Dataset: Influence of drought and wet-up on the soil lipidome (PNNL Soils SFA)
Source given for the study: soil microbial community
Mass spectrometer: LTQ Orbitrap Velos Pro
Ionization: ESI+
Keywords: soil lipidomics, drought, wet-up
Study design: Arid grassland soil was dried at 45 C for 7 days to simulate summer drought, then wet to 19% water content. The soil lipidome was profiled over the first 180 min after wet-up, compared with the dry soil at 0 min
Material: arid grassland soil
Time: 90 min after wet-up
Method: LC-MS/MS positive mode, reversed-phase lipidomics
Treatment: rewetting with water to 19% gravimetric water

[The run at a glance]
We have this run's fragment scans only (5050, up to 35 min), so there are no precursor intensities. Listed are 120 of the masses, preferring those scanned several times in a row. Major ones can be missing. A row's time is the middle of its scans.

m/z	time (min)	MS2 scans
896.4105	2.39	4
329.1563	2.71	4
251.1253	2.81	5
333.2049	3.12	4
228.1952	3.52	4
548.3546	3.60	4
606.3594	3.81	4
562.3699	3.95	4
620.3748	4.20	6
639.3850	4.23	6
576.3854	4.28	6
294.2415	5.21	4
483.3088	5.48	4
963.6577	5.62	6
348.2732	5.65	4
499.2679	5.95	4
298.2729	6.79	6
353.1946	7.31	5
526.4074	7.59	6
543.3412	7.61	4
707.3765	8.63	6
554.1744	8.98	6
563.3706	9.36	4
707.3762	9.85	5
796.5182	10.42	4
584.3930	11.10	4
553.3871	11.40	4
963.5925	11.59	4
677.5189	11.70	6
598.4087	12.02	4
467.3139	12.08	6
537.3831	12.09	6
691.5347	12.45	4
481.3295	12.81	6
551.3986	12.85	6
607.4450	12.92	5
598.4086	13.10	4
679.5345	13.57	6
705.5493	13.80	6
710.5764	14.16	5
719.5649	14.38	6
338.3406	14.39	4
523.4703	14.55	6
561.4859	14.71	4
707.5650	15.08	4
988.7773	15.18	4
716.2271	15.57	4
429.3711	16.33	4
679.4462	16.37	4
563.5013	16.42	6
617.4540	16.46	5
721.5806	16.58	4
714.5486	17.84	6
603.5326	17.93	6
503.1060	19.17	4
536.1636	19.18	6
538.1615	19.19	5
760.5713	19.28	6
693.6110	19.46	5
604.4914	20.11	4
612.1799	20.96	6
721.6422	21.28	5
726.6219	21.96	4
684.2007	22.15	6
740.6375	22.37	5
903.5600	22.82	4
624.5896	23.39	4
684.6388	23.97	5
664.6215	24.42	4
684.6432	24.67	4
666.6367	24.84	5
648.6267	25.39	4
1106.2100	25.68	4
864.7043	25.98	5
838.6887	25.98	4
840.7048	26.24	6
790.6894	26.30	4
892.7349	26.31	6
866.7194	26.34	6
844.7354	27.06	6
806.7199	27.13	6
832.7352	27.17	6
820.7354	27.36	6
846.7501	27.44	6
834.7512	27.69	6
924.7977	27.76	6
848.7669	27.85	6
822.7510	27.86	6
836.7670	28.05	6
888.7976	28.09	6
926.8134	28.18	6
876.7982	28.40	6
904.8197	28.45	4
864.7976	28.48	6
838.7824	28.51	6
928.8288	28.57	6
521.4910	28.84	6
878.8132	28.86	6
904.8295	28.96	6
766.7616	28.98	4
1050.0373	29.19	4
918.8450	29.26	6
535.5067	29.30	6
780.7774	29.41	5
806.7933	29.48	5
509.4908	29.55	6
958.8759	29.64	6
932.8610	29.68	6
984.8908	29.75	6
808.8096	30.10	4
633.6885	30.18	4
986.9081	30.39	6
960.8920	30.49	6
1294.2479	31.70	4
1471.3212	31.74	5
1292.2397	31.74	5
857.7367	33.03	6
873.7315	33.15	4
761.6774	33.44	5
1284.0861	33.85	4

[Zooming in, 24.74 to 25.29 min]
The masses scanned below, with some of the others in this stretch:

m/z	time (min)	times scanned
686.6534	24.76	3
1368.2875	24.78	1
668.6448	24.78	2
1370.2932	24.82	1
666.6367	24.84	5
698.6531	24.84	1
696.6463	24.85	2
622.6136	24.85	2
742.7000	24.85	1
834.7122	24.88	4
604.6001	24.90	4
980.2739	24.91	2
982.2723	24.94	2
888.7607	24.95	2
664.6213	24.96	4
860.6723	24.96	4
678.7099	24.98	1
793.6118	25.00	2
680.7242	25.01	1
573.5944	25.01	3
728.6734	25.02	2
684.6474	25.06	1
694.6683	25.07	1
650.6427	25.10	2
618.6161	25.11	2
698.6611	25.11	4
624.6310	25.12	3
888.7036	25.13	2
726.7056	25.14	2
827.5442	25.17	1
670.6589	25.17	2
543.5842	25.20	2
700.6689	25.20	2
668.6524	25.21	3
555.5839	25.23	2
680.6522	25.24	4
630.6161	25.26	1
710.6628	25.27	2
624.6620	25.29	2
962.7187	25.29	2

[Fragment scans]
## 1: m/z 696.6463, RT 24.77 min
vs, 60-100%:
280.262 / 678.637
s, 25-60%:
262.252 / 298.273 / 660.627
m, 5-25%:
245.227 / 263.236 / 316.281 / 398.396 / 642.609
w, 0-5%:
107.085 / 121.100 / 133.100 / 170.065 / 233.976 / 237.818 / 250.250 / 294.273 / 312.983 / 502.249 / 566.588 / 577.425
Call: Ion C43H86NO5+, likely [M+H]+ of C43H85NO5; structure open. Estimated probability 0.97.
Annotated peaks:
- m/z 121.100 C9H13+
- m/z 262.252 C18H32N+
- m/z 263.236 C18H31O+
- m/z 280.262 C18H34NO+
- m/z 298.273 C18H36NO2+
- m/z 566.588 C37H76NO2+ (C6H10O3 lost)
- m/z 660.627 C43H82NO3+ (2 H2O lost)
- m/z 678.637 C43H84NO4+ (H2O lost)

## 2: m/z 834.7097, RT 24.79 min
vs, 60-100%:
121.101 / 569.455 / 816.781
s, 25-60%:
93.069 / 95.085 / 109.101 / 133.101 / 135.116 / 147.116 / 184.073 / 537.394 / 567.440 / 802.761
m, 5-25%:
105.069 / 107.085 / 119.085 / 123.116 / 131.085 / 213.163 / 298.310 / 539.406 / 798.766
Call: Small ions: 147.116 C11H15+, 135.116 C10H15+, 133.101 C10H13+, 131.085 C10H11+, 123.116 C9H15+, 121.101 C9H13+, 119.085 C9H11+, 109.101 C8H13+, 107.085 C8H11+, 105.069 C8H9+, 95.085 C7H11+, 93.069 C7H9+. No confident formula. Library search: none.

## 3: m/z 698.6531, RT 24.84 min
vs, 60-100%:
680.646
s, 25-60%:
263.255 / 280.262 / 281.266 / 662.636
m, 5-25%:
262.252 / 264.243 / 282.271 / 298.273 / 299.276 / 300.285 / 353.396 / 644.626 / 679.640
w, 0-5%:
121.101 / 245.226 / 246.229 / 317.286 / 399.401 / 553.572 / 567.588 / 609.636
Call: Tentative composition C43H86NO5+. The selected precursor is its M+2 isotope peak.

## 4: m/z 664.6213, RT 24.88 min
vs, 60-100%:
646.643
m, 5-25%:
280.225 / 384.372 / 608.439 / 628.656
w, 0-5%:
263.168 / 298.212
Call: Composition C42H82NO4+; not identified further. This scan alone may not settle the call. Much of the strong signal is not assigned to this ion.

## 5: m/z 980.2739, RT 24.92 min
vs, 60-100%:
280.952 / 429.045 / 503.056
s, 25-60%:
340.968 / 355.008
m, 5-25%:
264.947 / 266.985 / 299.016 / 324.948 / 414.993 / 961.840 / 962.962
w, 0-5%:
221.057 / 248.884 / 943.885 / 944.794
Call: Reads as siloxane background ion. This scan alone may not settle the call. Estimated probability 0.93.

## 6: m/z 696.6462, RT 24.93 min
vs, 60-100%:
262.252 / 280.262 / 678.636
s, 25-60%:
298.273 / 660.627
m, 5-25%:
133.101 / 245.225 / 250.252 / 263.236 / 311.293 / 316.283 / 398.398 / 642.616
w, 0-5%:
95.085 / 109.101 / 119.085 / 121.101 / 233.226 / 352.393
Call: Ion C43H86NO5+, likely [M+H]+ of C43H85NO5; structure open. Estimated probability 0.99.
Annotated peaks:
- m/z 95.085 C7H11+
- m/z 119.085 C9H11+
- m/z 121.101 C9H13+
- m/z 133.101 C10H13+
- m/z 245.225 C18H29+
- m/z 250.252 C17H32N+
- m/z 262.252 C18H32N+
- m/z 263.236 C18H31O+
- m/z 280.262 C18H34NO+
- m/z 298.273 C18H36NO2+
- m/z 311.293 C20H39O2+
- m/z 316.283 C18H38NO3+
- m/z 352.393 C24H50N+
- m/z 398.398 C25H52NO2+
- m/z 642.616 C43H80NO2+ (3 H2O lost)
- m/z 660.627 C43H82NO3+ (2 H2O lost)
- m/z 678.636 C43H84NO4+ (H2O lost)

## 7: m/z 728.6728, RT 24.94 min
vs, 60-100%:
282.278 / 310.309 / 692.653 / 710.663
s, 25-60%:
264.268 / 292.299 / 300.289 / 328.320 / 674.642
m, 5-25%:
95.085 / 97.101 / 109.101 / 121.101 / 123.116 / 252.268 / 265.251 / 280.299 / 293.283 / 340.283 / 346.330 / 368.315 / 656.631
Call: Tentatively the lipid Cer 44:0;O5 (C44H89NO6, [M+H]+). Estimated probability 0.56.
Annotated peaks:
- m/z 95.085 C7H11+
- m/z 97.101 C7H13+
- m/z 109.101 C8H13+
- m/z 121.101 C9H13+
- m/z 123.116 C9H15+
- m/z 252.268 C17H34N+
- m/z 264.268 C18H34N+
- m/z 265.251 C18H33O+
- m/z 280.299 C19H38N+
- m/z 282.278 C18H36NO+
- m/z 292.299 C20H38N+
- m/z 293.283 C20H37O+
- m/z 300.289 C18H38NO2+
- m/z 310.309 C20H40NO+
- m/z 328.320 C20H42NO2+
- m/z 340.283 C20H38NO3+
- m/z 346.330 C20H44NO3+
- m/z 368.315 C22H42NO3+
- m/z 656.631 C44H82NO2+
- m/z 674.642 C44H84NO3+ (3 H2O lost)
- m/z 692.653 C44H86NO4+ (2 H2O lost)
- m/z 710.663 C44H88NO5+ (H2O lost)

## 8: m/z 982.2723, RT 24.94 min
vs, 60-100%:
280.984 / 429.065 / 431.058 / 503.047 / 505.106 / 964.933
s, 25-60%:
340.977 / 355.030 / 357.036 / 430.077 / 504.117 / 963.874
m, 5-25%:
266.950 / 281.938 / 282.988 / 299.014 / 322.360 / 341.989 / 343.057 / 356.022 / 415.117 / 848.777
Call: Reads as siloxane background ion. This scan alone may not settle the call. Estimated probability 0.93.

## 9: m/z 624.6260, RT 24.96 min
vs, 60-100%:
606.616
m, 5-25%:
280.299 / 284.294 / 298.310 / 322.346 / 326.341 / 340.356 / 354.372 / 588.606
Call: Ion C40H82NO3+, likely [M+H]+ of C40H81NO3; structure open. Estimated probability 1.00.
Annotated peaks:
- m/z 280.299 C19H38N+
- m/z 284.294 C18H38NO+
- m/z 298.310 C19H40NO+
- m/z 322.346 C22H44N+
- m/z 326.341 C21H44NO+
- m/z 340.356 C22H46NO+
- m/z 354.372 C23H48NO+
- m/z 588.606 C40H78NO+ (2 H2O lost)
- m/z 606.616 C40H80NO2+ (H2O lost)

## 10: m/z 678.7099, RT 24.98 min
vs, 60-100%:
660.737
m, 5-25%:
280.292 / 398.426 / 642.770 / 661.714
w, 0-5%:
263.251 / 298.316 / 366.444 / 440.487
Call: Reads as inorganic or metal-containing ion. This scan alone may not settle the call. Estimated probability 0.78.

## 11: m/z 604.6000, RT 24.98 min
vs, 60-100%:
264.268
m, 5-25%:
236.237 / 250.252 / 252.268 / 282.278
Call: The fragments point to ceramide: Cer 18:1;O2/22:0, C40H79NO3, [M+H-H2O]+. Double-bond positions are not determined.
Annotated peaks:
- m/z 236.237 C16H30N+
- m/z 250.252 C17H32N+
- m/z 252.268 C17H34N+
- m/z 264.268 C18H34N+
- m/z 282.278 C18H36NO+

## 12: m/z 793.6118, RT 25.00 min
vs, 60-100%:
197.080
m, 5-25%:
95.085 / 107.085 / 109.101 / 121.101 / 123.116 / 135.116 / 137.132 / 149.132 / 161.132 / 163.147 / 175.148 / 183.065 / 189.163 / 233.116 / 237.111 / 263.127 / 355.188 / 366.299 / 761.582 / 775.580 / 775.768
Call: Small ions: 163.147 C12H19+, 161.132 C12H17+, 149.132 C11H17+, 137.132 C10H17+, 135.116 C10H15+, 123.116 C9H15+, 121.101 C9H13+, 109.101 C8H13+, 107.085 C8H11+, 95.085 C7H11+. No confident formula. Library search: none.

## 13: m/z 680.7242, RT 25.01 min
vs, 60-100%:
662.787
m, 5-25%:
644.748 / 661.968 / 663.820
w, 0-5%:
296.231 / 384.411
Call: Reads as inorganic or metal-containing ion. Estimated probability 0.80.

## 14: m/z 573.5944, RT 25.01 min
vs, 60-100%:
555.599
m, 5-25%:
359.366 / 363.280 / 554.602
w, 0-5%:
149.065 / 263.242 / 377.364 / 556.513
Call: Tentative composition C40H77O+. This scan alone may not settle the call. Much of the strong signal is not assigned to this ion.

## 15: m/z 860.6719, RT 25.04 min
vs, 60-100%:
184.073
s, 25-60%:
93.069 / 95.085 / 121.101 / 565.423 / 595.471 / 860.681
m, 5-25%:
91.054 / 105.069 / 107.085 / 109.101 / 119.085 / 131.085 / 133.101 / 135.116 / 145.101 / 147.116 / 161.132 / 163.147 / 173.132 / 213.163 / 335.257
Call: Level 3: TG 52:10 | C55H86O6 | [M+NH4]+.
Annotated peaks:
- m/z 91.054 C7H7+
- m/z 93.069 C7H9+
- m/z 95.085 C7H11+
- m/z 105.069 C8H9+
- m/z 107.085 C8H11+
- m/z 109.101 C8H13+
- m/z 119.085 C9H11+
- m/z 121.101 C9H13+
- m/z 131.085 C10H11+
- m/z 133.101 C10H13+
- m/z 135.116 C10H15+
- m/z 145.101 C11H13+
- m/z 147.116 C11H15+
- m/z 161.132 C12H17+
- m/z 163.147 C12H19+
- m/z 173.132 C13H17+
- m/z 213.163 C16H21+
- m/z 335.257 C21H35O3+
- m/z 565.423 C37H57O4+
- m/z 595.471 C39H63O4+
- m/z 860.681 precursor

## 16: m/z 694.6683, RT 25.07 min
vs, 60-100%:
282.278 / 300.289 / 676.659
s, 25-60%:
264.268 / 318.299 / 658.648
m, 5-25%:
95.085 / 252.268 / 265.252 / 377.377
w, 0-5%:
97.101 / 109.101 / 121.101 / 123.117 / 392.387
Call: Ion C44H88NO4+, likely [M+H]+ of C44H87NO4; structure open. Estimated probability 0.99.
Annotated peaks:
- m/z 95.085 C7H11+
- m/z 97.101 C7H13+
- m/z 109.101 C8H13+
- m/z 252.268 C17H34N+
- m/z 264.268 C18H34N+
- m/z 265.252 C18H33O+
- m/z 282.278 C18H36NO+
- m/z 300.289 C18H38NO2+
- m/z 318.299 C18H40NO3+
- m/z 377.377 C26H49O+
- m/z 658.648 C44H84NO2+ (2 H2O lost)
- m/z 676.659 C44H86NO3+ (H2O lost)

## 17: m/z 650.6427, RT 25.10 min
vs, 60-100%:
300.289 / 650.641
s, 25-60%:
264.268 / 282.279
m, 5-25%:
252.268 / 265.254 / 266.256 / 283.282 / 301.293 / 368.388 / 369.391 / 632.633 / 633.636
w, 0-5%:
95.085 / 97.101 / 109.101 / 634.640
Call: ceramide; Cer 18:1;O2/24:0; C42H83NO3; [M+H]+.
Annotated peaks:
- m/z 95.085 C7H11+
- m/z 109.101 C8H13+
- m/z 252.268 C17H34N+
- m/z 264.268 C18H34N+
- m/z 282.279 C18H36NO+
- m/z 300.289 C18H38NO2+
- m/z 368.388 C24H50NO+
- m/z 632.633 C42H82NO2+ (H2O lost)
- m/z 650.641 precursor

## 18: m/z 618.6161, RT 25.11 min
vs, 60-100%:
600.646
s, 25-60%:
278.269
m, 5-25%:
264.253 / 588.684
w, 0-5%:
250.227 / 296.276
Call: Composition C41H80NO2+; not identified further. This scan alone may not settle the call. Much of the strong signal is not assigned to this ion.

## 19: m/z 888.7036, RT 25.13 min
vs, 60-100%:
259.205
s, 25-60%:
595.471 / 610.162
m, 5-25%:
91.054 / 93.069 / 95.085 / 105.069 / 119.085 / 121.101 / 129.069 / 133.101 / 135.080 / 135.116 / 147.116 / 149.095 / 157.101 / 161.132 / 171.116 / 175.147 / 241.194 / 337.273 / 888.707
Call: Ion C57H94NO6+, likely [M+NH4]+ of C57H90O6; structure open. Estimated probability 0.99.
Annotated peaks:
- m/z 91.054 C7H7+
- m/z 93.069 C7H9+
- m/z 95.085 C7H11+
- m/z 105.069 C8H9+
- m/z 119.085 C9H11+
- m/z 121.101 C9H13+
- m/z 129.069 C10H9+
- m/z 133.101 C10H13+
- m/z 135.080 C9H11O+
- m/z 135.116 C10H15+
- m/z 147.116 C11H15+
- m/z 149.095 C10H13O+
- m/z 157.101 C12H13+
- m/z 161.132 C12H17+
- m/z 171.116 C13H15+
- m/z 175.147 C13H19+
- m/z 241.194 C18H25+
- m/z 259.205 C18H27O+
- m/z 337.273 C21H37O3+
- m/z 595.471 C39H63O4+
- m/z 888.707 precursor

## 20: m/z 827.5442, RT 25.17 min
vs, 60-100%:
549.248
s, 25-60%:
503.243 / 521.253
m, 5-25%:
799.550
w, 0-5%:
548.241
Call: Tentative composition C53H71N4O4+. Estimated probability 0.66.
Annotated peaks:
- m/z 503.243 C32H31N4O2+
- m/z 521.253 C32H33N4O3+
- m/z 549.248 C33H33N4O4+
- m/z 799.550 C52H71N4O3+ (CO lost)
Chance of each structure for C53H70N4O4 [M+H]+:
- C=Cc1c(C)c2cc3nc(c4c5[nH]c(cc6nc(cc1[nH]2)C(C)=C6CC)c(C)c5C(=O)C4=O)C(CCC(=O)OCC=C(C)CCCC(C)CCCC(C)CCCC(C)C)C3C (in silico): 8%
- C=Cc1c(C)c2cc3nc(c4c5[nH]c(cc6nc(cc1[nH]2)C(C=O)=C6CC)c(C)c5C(=O)C4)C(CCC(=O)OCC=C(C)CCCC(C)CCCC(C)CCCC(C)C)C3C (in silico): 7%
- none of these: 85%

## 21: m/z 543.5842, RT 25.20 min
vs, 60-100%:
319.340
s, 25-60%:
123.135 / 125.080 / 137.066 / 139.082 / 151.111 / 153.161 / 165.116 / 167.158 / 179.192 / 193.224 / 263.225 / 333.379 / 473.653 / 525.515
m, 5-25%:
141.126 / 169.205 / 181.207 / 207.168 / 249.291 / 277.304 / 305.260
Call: Tentative composition C39H75+. This scan alone may not settle the call. Much of the strong signal is not assigned to this ion.

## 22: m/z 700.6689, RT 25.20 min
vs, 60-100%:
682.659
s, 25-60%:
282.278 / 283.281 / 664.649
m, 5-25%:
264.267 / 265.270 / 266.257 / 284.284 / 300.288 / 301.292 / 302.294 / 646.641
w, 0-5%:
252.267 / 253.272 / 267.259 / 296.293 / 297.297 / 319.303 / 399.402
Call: Tentative composition C43H88NO5+. The selected precursor is its M+2 isotope peak.

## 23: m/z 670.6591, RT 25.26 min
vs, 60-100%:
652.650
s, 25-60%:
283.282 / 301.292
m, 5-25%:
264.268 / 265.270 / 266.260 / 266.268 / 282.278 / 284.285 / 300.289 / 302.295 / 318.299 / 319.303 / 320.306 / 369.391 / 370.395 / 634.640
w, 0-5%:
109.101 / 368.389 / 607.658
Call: Tentative composition C42H86NO4+. The selected precursor is its M+2 isotope peak.

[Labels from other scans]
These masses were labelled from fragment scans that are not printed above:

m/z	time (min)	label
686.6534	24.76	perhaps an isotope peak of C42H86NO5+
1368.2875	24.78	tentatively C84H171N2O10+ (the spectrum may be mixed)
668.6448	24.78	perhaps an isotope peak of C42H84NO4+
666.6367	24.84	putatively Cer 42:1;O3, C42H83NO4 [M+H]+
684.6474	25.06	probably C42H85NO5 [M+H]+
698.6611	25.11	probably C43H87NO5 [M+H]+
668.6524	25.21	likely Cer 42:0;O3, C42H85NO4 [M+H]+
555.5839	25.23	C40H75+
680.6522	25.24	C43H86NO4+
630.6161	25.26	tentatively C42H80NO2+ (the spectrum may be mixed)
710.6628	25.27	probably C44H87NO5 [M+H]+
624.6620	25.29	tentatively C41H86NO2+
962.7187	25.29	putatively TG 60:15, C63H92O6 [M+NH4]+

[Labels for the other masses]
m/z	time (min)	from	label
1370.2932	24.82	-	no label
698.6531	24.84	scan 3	perhaps an isotope peak of C43H86NO5+
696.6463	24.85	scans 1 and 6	probably C43H85NO5 [M+H]+
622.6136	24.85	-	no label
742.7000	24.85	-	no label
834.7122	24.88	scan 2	no label
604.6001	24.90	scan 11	Cer 18:1;O2/22:0, C40H79NO3 [M+H-H2O]+
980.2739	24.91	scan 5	probably a siloxane background ion
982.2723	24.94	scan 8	probably a siloxane background ion
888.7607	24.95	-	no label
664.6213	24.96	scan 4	probably C42H82NO4+ (the spectrum may be mixed)
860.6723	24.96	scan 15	TG 52:10, C55H86O6 [M+NH4]+
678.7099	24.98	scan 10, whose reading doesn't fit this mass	no label
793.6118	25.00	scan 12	no label
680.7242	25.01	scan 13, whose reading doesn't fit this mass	no label
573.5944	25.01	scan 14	tentatively C40H77O+ (the spectrum may be mixed)
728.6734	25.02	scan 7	tentatively Cer 44:0;O5, C44H89NO6 [M+H]+
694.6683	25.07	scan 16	probably C44H87NO4 [M+H]+
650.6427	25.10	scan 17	Cer 18:1;O2/24:0, C42H83NO3 [M+H]+
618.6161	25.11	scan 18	probably C41H80NO2+ (the spectrum may be mixed)
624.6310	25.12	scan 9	probably C40H81NO3 [M+H]+
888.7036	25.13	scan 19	probably C57H90O6 [M+NH4]+
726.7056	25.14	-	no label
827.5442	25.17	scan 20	tentatively C53H71N4O4+
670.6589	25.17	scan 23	perhaps an isotope peak of C42H86NO4+
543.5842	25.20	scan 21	tentatively C39H75+ (the spectrum may be mixed)
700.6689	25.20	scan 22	perhaps an isotope peak of C43H88NO5+